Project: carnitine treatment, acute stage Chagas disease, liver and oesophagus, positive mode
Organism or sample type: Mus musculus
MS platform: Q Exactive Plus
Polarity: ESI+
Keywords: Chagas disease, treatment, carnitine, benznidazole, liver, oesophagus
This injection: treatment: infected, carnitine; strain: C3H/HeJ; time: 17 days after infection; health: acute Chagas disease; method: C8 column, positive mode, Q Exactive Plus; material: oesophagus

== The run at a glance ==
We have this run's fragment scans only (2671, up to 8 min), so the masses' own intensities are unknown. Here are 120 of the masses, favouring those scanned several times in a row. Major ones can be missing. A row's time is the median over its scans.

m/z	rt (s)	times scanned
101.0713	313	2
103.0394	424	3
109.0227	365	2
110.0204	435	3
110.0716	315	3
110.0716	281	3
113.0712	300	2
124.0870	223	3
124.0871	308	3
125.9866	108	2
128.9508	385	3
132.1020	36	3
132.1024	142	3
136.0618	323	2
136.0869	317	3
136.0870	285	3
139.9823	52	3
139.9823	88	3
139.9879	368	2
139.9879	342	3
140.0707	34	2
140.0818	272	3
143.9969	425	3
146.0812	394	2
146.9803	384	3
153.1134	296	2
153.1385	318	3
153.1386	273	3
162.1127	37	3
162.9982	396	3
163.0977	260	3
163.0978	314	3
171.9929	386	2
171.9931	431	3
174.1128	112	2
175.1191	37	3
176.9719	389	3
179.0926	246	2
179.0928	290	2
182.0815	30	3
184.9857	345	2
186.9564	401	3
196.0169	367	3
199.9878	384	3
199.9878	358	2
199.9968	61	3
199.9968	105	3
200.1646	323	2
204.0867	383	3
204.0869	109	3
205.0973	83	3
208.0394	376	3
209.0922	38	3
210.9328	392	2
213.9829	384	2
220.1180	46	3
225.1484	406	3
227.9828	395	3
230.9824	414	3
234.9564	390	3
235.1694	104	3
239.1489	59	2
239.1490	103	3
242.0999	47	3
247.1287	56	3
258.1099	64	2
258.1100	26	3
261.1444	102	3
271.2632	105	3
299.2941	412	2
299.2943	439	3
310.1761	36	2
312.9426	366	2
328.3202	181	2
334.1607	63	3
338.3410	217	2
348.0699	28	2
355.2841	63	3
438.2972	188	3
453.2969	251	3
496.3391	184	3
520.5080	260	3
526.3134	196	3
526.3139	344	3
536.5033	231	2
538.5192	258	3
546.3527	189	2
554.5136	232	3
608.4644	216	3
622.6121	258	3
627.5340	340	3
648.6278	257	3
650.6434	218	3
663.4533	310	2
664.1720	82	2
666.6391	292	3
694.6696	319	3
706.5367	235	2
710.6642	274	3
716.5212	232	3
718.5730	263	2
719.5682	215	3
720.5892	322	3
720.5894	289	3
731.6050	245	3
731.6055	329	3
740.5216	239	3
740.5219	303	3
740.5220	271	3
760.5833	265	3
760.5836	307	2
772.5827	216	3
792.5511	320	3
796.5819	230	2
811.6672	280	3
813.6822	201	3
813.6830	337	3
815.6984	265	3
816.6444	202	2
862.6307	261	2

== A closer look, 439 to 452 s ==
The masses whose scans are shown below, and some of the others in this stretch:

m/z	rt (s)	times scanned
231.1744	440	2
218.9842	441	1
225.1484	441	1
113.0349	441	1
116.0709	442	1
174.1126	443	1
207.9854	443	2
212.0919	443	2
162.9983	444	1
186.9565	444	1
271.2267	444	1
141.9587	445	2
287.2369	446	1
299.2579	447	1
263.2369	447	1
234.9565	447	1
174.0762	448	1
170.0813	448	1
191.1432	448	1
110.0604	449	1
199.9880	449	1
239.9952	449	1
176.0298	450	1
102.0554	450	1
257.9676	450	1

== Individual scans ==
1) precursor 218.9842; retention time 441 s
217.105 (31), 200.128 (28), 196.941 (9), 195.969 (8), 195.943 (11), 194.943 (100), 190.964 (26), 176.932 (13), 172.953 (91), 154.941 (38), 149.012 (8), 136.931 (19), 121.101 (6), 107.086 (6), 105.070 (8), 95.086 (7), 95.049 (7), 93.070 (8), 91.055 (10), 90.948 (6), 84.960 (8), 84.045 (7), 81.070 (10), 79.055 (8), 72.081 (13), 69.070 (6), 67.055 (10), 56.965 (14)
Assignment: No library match. Formula: undetermined.

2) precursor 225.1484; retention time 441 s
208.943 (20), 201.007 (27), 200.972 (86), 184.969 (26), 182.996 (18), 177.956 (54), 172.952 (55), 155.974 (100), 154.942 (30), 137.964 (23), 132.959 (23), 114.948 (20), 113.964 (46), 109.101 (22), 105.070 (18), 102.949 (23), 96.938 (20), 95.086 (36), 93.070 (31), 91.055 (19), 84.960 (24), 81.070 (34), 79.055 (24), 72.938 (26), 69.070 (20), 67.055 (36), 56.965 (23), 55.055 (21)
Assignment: Best ion formula, uncertain: C13H21O3+. A better scan would help confirm this. Some main peaks are unassigned, so the spectrum may be mixed.

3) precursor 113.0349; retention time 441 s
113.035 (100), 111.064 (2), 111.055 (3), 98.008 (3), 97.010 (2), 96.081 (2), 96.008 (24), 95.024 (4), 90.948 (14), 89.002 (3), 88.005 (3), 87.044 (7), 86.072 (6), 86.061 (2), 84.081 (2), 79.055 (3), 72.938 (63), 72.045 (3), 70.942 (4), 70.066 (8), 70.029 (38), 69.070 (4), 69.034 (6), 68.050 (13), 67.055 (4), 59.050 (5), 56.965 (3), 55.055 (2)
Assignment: Ion formula C4H5N2O2+; adduct and structure open. A better scan would help confirm this.

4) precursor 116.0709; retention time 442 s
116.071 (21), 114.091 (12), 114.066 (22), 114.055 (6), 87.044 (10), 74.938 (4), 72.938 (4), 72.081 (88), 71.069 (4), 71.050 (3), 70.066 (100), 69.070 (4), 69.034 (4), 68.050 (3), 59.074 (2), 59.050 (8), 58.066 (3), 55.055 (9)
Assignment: Tentatively Proline, O=C(O)C1CCCN1 (C5H9NO2, [M+H]+). (p = 0.68). Class: Carboxylic acids and derivatives.
Candidates for C5H9NO2 [M+H]+, with the chance of each: Proline, O=C(O)C1CCCN1 68% | 2-imino-3-methylbutanoic acid, CC(C)C(=N)C(=O)O 4% | 2-(prop-1-enylamino)acetic acid, CC=CNCC(=O)O 3% | something else 25%
Peak formulas, by exact mass: 55.055: C4H7+ | 59.050: C3H7O+ | 70.066: C4H8N+ | 72.081: C4H10N+ | 87.044: C4H7O2+ | 116.071: C5H10NO2+ precursor

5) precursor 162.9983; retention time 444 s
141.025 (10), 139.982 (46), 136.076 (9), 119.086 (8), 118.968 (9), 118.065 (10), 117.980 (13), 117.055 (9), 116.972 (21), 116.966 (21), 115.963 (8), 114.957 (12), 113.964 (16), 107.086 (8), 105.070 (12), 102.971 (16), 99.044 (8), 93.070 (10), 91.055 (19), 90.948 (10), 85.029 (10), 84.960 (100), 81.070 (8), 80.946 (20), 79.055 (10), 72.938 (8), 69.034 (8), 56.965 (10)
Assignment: Likely inorganic or metal-containing ion. A better scan would help confirm this. (p = 0.78)

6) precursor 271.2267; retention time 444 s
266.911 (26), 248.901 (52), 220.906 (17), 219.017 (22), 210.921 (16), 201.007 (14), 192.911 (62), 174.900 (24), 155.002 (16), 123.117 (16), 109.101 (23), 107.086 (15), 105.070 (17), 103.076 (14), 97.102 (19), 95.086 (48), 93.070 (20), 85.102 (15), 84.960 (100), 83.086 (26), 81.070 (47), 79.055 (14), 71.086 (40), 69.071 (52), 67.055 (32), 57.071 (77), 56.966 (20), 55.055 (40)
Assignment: Best ion formula, uncertain: C16H31O3+. (p = 0.50).
Peak formulas, by exact mass: 55.055: C4H7+ | 57.071: C4H9+ | 67.055: C5H7+ | 69.071: C5H9+ | 71.086: C5H11+ | 79.055: C6H7+ | 81.070: C6H9+ | 83.086: C6H11+ | 85.102: C6H13+ | 93.070: C7H9+ | 95.086: C7H11+ | 97.102: C7H13+ | 103.076: C5H11O2+ | 105.070: C8H9+ | 107.086: C8H11+ | 109.101: C8H13+ | 123.117: C9H15+

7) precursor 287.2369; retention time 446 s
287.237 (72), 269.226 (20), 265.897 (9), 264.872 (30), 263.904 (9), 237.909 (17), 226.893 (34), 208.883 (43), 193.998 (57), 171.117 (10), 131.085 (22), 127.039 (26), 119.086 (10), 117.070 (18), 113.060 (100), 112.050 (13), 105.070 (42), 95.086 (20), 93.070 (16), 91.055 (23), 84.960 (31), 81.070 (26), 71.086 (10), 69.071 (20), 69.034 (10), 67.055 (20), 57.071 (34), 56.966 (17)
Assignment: Ion formula C20H31O+; adduct and structure open. A better scan would help confirm this. Some main peaks are unassigned, so the spectrum may be mixed.

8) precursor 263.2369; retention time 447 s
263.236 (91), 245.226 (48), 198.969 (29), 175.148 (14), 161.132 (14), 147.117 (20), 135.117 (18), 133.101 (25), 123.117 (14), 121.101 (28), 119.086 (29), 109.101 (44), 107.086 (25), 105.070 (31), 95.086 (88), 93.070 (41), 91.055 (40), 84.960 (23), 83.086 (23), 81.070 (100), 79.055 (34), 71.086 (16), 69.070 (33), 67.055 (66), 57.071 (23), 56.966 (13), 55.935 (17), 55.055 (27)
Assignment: Ion formula C18H31O+; adduct and structure open. (p = 1.00). Class: Fatty Acyls.
Peak formulas, by exact mass: 55.055: C4H7+ | 57.071: C4H9+ | 67.055: C5H7+ | 69.070: C5H9+ | 71.086: C5H11+ | 79.055: C6H7+ | 81.070: C6H9+ | 83.086: C6H11+ | 91.055: C7H7+ | 93.070: C7H9+ | 95.086: C7H11+ | 105.070: C8H9+ | 107.086: C8H11+ | 109.101: C8H13+ | 119.086: C9H11+ | 121.101: C9H13+ | 123.117: C9H15+ | 133.101: C10H13+ | 135.117: C10H15+ | 147.117: C11H15+ | 161.132: C12H17+ | 175.148: C13H19+ | 245.226: C18H29+ | 263.236: C18H31O+ precursor

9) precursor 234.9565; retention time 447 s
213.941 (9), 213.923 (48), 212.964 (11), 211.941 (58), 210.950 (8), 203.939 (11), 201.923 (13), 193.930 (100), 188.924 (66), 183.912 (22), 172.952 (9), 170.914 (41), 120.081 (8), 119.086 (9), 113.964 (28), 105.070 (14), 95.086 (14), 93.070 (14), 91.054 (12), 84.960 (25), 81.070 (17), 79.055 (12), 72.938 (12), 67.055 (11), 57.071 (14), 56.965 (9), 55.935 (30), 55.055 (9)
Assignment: Probably not a sample metabolite as such: iron adduct ion, FeC5H8N2O3Cl+. (p = 0.69)

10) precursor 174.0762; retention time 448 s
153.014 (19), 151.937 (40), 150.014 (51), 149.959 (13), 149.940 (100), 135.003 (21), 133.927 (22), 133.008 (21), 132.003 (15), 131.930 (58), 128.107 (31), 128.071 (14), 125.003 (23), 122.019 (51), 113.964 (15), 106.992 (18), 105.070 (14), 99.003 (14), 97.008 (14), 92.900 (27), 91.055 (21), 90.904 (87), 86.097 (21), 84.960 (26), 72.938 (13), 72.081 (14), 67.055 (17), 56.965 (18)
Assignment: Best ion formula, uncertain: C7H12NO4+. The call may need more than this one scan. Some main peaks are unassigned, so the spectrum may be mixed.

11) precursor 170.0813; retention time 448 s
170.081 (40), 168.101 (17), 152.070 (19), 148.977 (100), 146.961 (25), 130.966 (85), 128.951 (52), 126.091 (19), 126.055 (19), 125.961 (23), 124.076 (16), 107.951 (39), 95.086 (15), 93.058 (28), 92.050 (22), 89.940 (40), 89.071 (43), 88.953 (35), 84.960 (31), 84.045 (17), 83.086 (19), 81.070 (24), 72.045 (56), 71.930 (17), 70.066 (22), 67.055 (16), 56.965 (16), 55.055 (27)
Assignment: Ion formula C8H12NO3+; adduct and structure open. A better scan would help confirm this.

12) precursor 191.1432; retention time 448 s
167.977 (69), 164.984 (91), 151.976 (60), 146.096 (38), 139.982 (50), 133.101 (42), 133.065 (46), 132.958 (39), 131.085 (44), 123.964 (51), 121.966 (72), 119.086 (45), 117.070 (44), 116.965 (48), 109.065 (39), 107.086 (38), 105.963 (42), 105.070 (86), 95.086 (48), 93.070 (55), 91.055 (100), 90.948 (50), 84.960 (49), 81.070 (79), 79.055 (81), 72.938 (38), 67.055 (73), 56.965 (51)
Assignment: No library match. Formula: undetermined. Low-mass fragments fit 146.096 C10H12N+, 133.101 C10H13+, 131.085 C10H11+, 119.086 C9H11+, 117.070 C9H9+, 109.065 C7H9O+, 107.086 C8H11+, 105.070 C8H9+, 95.086 C7H11+, 93.070 C7H9+, 91.055 C7H7+, 81.070 C6H9+, 79.055 C6H7+, 67.055 C5H7+. Commonly read as 91.055 (benzyl or tropylium), though other structures fit.

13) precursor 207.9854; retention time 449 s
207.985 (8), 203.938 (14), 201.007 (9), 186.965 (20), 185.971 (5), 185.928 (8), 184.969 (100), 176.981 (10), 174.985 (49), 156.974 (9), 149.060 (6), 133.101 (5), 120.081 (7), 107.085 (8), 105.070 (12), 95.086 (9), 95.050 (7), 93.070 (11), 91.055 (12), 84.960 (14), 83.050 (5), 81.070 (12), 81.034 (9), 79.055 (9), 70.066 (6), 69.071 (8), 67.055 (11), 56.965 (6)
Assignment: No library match. Formula: undetermined.

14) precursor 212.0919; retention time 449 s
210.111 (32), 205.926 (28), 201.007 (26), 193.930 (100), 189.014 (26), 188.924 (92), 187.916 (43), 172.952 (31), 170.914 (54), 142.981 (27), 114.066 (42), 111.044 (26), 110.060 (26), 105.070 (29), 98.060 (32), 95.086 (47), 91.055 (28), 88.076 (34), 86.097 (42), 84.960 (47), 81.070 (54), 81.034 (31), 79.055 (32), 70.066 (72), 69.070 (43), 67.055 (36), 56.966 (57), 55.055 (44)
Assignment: Best ion formula, uncertain: C10H14NO4+. A better scan would help confirm this. (p = 0.90).
Peak formulas, by exact mass: 55.055: C4H7+ | 67.055: C5H7+ | 69.070: C5H9+ | 70.066: C4H8N+ | 79.055: C6H7+ | 81.034: C5H5O+ | 81.070: C6H9+ | 88.076: C4H10NO+ | 91.055: C7H7+ | 95.086: C7H11+ | 98.060: C5H8NO+ | 105.070: C8H9+ | 110.060: C6H8NO+ | 111.044: C6H7O2+

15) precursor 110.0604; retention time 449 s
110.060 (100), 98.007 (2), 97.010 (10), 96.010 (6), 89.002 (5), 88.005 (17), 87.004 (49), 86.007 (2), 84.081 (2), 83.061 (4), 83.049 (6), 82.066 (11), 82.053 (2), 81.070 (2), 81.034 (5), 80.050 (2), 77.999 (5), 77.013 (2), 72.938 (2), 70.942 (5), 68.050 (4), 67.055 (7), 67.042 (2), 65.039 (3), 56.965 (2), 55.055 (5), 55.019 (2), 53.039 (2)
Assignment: Ion formula C6H8NO+; adduct and structure open. A better scan would help confirm this.

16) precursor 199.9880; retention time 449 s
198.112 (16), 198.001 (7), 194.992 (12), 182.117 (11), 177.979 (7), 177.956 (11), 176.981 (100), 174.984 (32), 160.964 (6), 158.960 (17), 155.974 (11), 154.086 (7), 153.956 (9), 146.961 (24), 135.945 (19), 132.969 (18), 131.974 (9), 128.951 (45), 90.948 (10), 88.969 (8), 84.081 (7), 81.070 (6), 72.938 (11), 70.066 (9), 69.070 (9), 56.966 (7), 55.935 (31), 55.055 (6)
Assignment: Likely inorganic or metal-containing ion. A better scan would help confirm this. (p = 0.78)

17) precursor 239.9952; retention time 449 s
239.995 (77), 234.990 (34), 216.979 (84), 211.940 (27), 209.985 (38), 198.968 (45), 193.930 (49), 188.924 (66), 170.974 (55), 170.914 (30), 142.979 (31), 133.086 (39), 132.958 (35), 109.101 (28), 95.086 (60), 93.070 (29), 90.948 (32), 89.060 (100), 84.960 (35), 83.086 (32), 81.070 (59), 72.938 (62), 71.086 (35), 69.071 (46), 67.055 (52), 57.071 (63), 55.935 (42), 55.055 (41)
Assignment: Likely inorganic or metal-containing ion. (p = 0.80)

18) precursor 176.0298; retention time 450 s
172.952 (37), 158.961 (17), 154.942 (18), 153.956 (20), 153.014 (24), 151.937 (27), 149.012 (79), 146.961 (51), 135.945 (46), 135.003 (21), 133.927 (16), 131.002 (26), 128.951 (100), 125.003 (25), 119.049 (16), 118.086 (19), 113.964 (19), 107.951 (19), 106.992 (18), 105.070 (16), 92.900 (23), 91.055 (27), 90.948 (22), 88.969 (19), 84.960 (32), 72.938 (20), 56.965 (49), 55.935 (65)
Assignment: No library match. Formula: undetermined.

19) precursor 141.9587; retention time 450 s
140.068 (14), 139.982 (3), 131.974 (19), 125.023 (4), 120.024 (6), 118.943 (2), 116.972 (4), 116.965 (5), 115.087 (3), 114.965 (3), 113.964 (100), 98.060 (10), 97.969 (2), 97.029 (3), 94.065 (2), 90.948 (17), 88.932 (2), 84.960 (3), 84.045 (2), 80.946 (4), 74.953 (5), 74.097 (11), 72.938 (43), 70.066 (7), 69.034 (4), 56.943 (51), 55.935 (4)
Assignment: Probably not a sample metabolite as such: iron adduct ion, FeC3H4NO2+. (p = 0.97)

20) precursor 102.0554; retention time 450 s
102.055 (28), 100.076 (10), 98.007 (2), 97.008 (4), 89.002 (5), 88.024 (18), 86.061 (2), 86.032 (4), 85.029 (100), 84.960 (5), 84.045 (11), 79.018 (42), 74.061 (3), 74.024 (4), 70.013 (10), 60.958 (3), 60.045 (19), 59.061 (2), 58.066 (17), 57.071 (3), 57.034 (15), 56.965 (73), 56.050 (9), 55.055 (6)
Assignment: Best ion formula, uncertain: C4H8NO2+. (p = 0.67).
Peak formulas, by exact mass: 56.050: C3H6N+ | 57.034: C3H5O+ | 58.066: C3H8N+ | 60.045: C2H6NO+ | 84.045: C4H6NO+ | 85.029: C4H5O2+ | 102.055: C4H8NO2+ precursor

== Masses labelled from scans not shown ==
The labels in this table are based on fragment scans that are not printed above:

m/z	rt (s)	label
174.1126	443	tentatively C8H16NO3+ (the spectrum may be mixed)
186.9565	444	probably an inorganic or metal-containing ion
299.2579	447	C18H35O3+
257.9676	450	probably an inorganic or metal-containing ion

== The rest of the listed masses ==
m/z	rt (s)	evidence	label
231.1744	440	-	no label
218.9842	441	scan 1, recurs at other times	no label (perhaps background, or a peak's tail)
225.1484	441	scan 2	tentatively C13H21O3+ (the spectrum may be mixed)
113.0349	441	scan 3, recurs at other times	probably C4H5N2O2+ (perhaps background, or a peak's tail)
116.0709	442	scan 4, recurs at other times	tentatively Proline, C5H9NO2 [M+H]+ (perhaps background, or a peak's tail)
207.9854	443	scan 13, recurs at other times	no label (perhaps background, or a peak's tail)
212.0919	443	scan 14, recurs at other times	tentatively C10H14NO4+ (perhaps background, or a peak's tail)
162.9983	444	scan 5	probably an inorganic or metal-containing ion
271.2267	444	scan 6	tentatively C16H31O3+
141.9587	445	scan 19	probably an iron adduct ion
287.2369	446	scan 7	probably C20H31O+ (the spectrum may be mixed)
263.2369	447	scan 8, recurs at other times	C18H31O+ (perhaps background, or a peak's tail)
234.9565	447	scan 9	probably an iron adduct ion
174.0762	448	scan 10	tentatively C7H12NO4+ (the spectrum may be mixed)
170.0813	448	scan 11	probably C8H12NO3+
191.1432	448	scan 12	no label
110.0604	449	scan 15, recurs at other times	probably C6H8NO+ (perhaps background, or a peak's tail)
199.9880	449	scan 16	probably an inorganic or metal-containing ion
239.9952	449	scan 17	probably an inorganic or metal-containing ion
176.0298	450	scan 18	no label
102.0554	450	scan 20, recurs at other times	tentatively C4H8NO2+ (perhaps background, or a peak's tail)